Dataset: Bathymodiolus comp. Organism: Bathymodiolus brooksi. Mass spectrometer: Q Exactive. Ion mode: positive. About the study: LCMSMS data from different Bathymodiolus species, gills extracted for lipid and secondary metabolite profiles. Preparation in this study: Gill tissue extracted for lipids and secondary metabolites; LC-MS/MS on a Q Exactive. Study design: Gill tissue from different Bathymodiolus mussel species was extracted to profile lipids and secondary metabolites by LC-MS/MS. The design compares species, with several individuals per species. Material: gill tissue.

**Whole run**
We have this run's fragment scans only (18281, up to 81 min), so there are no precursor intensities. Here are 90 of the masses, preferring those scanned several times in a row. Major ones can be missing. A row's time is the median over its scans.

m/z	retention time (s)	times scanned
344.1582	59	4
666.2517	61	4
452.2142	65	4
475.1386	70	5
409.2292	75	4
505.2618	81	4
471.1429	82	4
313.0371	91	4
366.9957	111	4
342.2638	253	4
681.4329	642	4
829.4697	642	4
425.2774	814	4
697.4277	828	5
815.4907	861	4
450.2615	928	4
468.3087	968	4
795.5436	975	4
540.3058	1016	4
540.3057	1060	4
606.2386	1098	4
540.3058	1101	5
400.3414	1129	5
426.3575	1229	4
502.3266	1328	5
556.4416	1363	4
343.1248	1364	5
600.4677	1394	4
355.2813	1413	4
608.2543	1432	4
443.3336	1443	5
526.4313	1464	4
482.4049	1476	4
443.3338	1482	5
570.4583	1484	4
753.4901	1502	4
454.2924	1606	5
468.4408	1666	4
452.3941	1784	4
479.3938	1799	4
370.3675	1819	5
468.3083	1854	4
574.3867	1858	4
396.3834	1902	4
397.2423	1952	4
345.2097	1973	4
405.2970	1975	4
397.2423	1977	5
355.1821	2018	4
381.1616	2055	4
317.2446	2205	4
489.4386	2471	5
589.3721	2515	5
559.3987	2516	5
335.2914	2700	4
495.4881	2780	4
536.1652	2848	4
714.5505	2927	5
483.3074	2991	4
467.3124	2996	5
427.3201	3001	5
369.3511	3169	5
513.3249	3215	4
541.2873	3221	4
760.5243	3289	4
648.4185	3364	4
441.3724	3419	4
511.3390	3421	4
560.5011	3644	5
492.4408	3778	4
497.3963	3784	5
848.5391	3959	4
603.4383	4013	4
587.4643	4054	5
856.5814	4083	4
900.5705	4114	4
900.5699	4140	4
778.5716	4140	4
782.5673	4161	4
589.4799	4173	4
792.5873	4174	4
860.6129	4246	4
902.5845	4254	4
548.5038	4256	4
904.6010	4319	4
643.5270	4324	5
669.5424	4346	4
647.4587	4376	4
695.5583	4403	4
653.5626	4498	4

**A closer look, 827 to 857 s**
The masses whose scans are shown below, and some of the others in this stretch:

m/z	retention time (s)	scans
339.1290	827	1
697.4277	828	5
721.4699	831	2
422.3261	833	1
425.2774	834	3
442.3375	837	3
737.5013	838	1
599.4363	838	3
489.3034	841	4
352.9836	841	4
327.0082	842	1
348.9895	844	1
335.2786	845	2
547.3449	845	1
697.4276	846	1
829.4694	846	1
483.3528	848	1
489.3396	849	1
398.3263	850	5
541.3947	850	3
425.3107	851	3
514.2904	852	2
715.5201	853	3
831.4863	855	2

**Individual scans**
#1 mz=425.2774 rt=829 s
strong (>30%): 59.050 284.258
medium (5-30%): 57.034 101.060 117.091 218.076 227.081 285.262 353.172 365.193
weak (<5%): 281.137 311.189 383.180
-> Ion formula probably C19H42N2O6P+.

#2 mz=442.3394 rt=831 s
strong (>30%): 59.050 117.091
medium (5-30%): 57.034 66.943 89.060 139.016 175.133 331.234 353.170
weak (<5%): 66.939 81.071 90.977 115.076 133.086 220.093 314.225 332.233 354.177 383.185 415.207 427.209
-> [M+NH4]+ of C21H44O8; probably PPG (7), CC(O)COC(C)COC(C)COC(C)COC(C)COC(C)COC(C)CO or a near isomer. Confidence 0.89. Class: Organooxygen compounds.
Structure candidates for C21H44O8 [M+NH4]+, most likely first:
- PPG (7), CC(O)COC(C)COC(C)COC(C)COC(C)COC(C)COC(C)CO: 33%
- CC(O)COCC(C)OCC(C)OCC(C)OCC(C)OCC(C)OCC(C)O: 6%
- other: 61%
Fragment ions:
- m/z 57.034 C3H5O+
- m/z 59.050 C3H7O+
- m/z 81.071 C6H9+
- m/z 89.060 C4H9O2+
- m/z 115.076 C6H11O2+
- m/z 117.091 C6H13O2+
- m/z 175.133 C9H19O3+

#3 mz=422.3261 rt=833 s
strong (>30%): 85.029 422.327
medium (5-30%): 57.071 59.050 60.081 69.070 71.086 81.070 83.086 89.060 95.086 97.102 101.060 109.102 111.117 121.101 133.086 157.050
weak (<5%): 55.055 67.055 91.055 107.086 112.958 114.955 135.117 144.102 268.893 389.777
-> Composition C25H44NO4+; not identified further. Confidence 1.00. Class: Fatty Acyls.
Fragment ions:
- m/z 57.071 C4H9+
- m/z 59.050 C3H7O+
- m/z 60.081 C3H10N+
- m/z 67.055 C5H7+
- m/z 69.070 C5H9+
- m/z 71.086 C5H11+
- m/z 81.070 C6H9+
- m/z 83.086 C6H11+
- m/z 85.029 C4H5O2+
- m/z 95.086 C7H11+
- m/z 97.102 C7H13+
- m/z 101.060 C5H9O2+
- m/z 109.102 C8H13+
- m/z 111.117 C8H15+
- m/z 121.101 C9H13+
- m/z 144.102 C7H14NO2+
- m/z 157.050 C7H9O4+
- m/z 422.327 C25H44NO4+ (precursor)

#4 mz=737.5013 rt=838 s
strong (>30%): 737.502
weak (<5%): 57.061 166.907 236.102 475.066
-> Composition C36H74NaO13+; not identified further. Another ion of the same compound would help confirm this.

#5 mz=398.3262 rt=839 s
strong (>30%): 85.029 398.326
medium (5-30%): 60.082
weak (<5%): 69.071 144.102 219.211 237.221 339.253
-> Fragments are those of a acylcarnitine. Mass fits CAR 16:1, C23H43NO4, as [M+H]+.
Fragment ions:
- m/z 60.082 C3H10N+
- m/z 85.029 C4H5O2+
- m/z 398.326 C23H44NO4+ (precursor)

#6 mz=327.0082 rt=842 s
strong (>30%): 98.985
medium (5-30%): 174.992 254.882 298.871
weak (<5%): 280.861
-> Ion formula probably C9H19Cl3O4P+. Confidence 0.66. Class: Organic phosphoric acids and derivatives.
Structure candidates for C9H18Cl3O4P [M+H]+, most likely first:
- Tris(1-chloro-2-propyl)phosphate, CC(CCl)OP(=O)(OC(C)CCl)OC(C)CCl: 22%
- other: 78%

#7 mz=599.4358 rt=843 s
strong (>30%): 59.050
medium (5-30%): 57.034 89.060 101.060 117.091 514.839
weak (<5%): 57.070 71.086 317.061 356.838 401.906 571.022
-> [M+H]+ of C30H62O11; a weak lead is CC(O)COC(C)COC(C)COC(C)COC(C)COCC(C)OCC(C)OCC(C)OCC(C)OCC(C)O or something close to it. Confidence 0.52. Class: Organooxygen compounds.
Fragment ions:
- m/z 57.034 C3H5O+
- m/z 57.070 C4H9+
- m/z 59.050 C3H7O+
- m/z 71.086 C5H11+
- m/z 89.060 C4H9O2+
- m/z 101.060 C5H9O2+
- m/z 117.091 C6H13O2+

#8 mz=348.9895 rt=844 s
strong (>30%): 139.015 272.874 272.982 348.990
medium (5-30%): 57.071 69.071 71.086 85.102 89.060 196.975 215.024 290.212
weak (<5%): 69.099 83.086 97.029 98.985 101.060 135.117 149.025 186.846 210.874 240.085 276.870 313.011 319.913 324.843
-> Composition C9H18Cl3NaO4P+; not identified further.

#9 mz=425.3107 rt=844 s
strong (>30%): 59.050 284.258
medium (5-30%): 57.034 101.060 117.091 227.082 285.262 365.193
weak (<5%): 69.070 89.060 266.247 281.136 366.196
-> Composition C21H45O8+; not identified further.

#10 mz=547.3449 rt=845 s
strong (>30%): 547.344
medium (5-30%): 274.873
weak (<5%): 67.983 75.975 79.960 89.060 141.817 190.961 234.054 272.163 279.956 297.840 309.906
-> Ion formula probably C26H52NaO10+. Another ion of the same compound would help confirm this.

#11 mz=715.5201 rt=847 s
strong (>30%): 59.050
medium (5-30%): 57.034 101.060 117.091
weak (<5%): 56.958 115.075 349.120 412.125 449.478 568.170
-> Likely PPG (12), CC(O)COC(C)COC(C)COC(C)COC(C)COC(C)COC(C)COC(C)COC(C)COC(C)COC(C)COC(C)CO (C36H74O13, [M+H]+). Confidence 0.90. Class: Organooxygen compounds.
Structure candidates for C36H74O13 [M+H]+, most likely first:
- PPG (12), CC(O)COC(C)COC(C)COC(C)COC(C)COC(C)COC(C)COC(C)COC(C)COC(C)COC(C)COC(C)CO: 90%
- other: 10%
Fragment ions:
- m/z 57.034 C3H5O+
- m/z 59.050 C3H7O+
- m/z 101.060 C5H9O2+
- m/z 115.075 C6H11O2+
- m/z 117.091 C6H13O2+

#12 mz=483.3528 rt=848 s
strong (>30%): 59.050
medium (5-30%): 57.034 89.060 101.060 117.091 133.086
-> [M+H]+ of C24H50O9; probably PPG (8), CC(O)COC(C)COC(C)COC(C)COC(C)COC(C)COC(C)COC(C)CO or a near isomer. Confidence 0.90. Class: Organooxygen compounds.
Structure candidates for C24H50O9 [M+H]+, most likely first:
- PPG (8), CC(O)COC(C)COC(C)COC(C)COC(C)COC(C)COC(C)COC(C)CO: 22%
- CC(O)COC(C)COC(C)COC(C)COCC(C)OCC(C)OCC(C)OCC(C)O: 12%
- other: 66%
Fragment ions:
- m/z 57.034 C3H5O+
- m/z 59.050 C3H7O+
- m/z 89.060 C4H9O2+
- m/z 101.060 C5H9O2+
- m/z 117.091 C6H13O2+
- m/z 133.086 C6H13O3+

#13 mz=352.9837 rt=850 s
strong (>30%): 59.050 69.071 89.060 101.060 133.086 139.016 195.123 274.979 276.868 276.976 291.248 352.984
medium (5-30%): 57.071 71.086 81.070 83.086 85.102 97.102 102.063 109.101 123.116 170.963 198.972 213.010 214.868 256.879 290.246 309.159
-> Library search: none. No confident formula. Small ions: 133.086 C6H13O3+, 109.101 C8H13+, 101.060 C5H9O2+, 97.102 C7H13+, 89.060 C4H9O2+, 85.102 C6H13+, 83.086 C6H11+, 81.070 C6H9+, 71.086 C5H11+, 69.071 C5H9+.

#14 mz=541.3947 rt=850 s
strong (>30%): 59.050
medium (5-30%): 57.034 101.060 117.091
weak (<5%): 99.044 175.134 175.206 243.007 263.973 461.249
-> Likely PPG (9), CC(O)COC(C)COC(C)COC(C)COC(C)COC(C)COC(C)COC(C)COC(C)CO (C27H56O10, [M+H]+). Confidence 0.71. Class: Organooxygen compounds.
Structure candidates for C27H56O10 [M+H]+, most likely first:
- PPG (9), CC(O)COC(C)COC(C)COC(C)COC(C)COC(C)COC(C)COC(C)COC(C)CO: 71%
- other: 29%
Fragment ions:
- m/z 57.034 C3H5O+
- m/z 59.050 C3H7O+
- m/z 101.060 C5H9O2+
- m/z 117.091 C6H13O2+

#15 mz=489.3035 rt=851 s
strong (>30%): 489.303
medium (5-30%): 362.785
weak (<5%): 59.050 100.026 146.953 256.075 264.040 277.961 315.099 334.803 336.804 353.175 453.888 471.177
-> Composition C23H46NaO9+; not identified further. Another ion of the same compound would help confirm this.

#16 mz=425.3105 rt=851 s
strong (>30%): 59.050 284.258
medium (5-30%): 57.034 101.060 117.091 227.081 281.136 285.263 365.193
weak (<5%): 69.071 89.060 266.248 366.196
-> Composition C21H45O8+; not identified further.

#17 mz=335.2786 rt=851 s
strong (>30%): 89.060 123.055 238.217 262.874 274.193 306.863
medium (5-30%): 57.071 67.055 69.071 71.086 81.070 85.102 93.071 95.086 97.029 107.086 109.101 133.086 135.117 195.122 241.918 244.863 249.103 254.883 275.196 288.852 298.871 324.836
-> Ion formula probably C18H39O5+. Much of the strong signal is not assigned to this ion.

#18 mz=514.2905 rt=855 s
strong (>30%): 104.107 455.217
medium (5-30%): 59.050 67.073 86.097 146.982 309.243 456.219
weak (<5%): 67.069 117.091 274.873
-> Lipid LPC 16:2 (C24H46NO7P, [M+Na]+); chains and positions are not fixed. Confidence 0.97.
Fragment ions:
- m/z 59.050 C3H7O+
- m/z 86.097 C5H12N+
- m/z 104.107 C5H14NO+
- m/z 146.982 C2H5NaO4P+
- m/z 309.243 C19H33O3+
- m/z 455.217 C21H37NaO7P+ loss of C3H9N

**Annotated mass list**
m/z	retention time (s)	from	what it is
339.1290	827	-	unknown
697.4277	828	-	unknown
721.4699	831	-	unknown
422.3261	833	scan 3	C25H44NO4+
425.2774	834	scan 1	tentatively C19H42N2O6P+
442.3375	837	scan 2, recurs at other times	likely PPG (7) or an isomer, C21H44O8 [M+NH4]+, usually a lab contaminant (perhaps background, or a peak's tail)
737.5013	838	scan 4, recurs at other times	probably C36H74NaO13+ (perhaps background, or a peak's tail)
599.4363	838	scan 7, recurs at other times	tentatively CC(O)COC(C)COC(C)COC(C)COC(C)COCC(C)OCC(C)OCC(C)OCC(C)OCC(C)O or an isomer, C30H62O11 [M+H]+, usually a lab contaminant (perhaps background, or a peak's tail)
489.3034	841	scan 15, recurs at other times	probably C23H46NaO9+ (perhaps background, or a peak's tail)
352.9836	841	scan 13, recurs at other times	unknown (perhaps background, or a peak's tail)
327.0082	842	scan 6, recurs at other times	tentatively C9H19Cl3O4P+ (perhaps background, or a peak's tail)
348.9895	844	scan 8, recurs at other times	probably C9H18Cl3NaO4P+ (perhaps background, or a peak's tail)
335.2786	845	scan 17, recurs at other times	tentatively C18H39O5+ (the spectrum may be mixed) (perhaps background, or a peak's tail)
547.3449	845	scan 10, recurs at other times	tentatively C26H52NaO10+ (perhaps background, or a peak's tail)
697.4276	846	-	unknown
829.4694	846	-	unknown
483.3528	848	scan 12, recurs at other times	likely PPG (8) or an isomer, C24H50O9 [M+H]+, usually a lab contaminant (perhaps background, or a peak's tail)
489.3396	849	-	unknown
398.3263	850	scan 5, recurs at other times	CAR 16:1, C23H43NO4 [M+H]+ (perhaps background, or a peak's tail)
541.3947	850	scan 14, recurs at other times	likely PPG (9), C27H56O10 [M+H]+, usually a lab contaminant (perhaps background, or a peak's tail)
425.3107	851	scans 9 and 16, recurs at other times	probably C21H45O8+ (perhaps background, or a peak's tail)
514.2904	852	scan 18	LPC 16:2, C24H46NO7P [M+Na]+
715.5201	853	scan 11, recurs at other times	likely PPG (12), C36H74O13 [M+H]+, usually a lab contaminant (perhaps background, or a peak's tail)
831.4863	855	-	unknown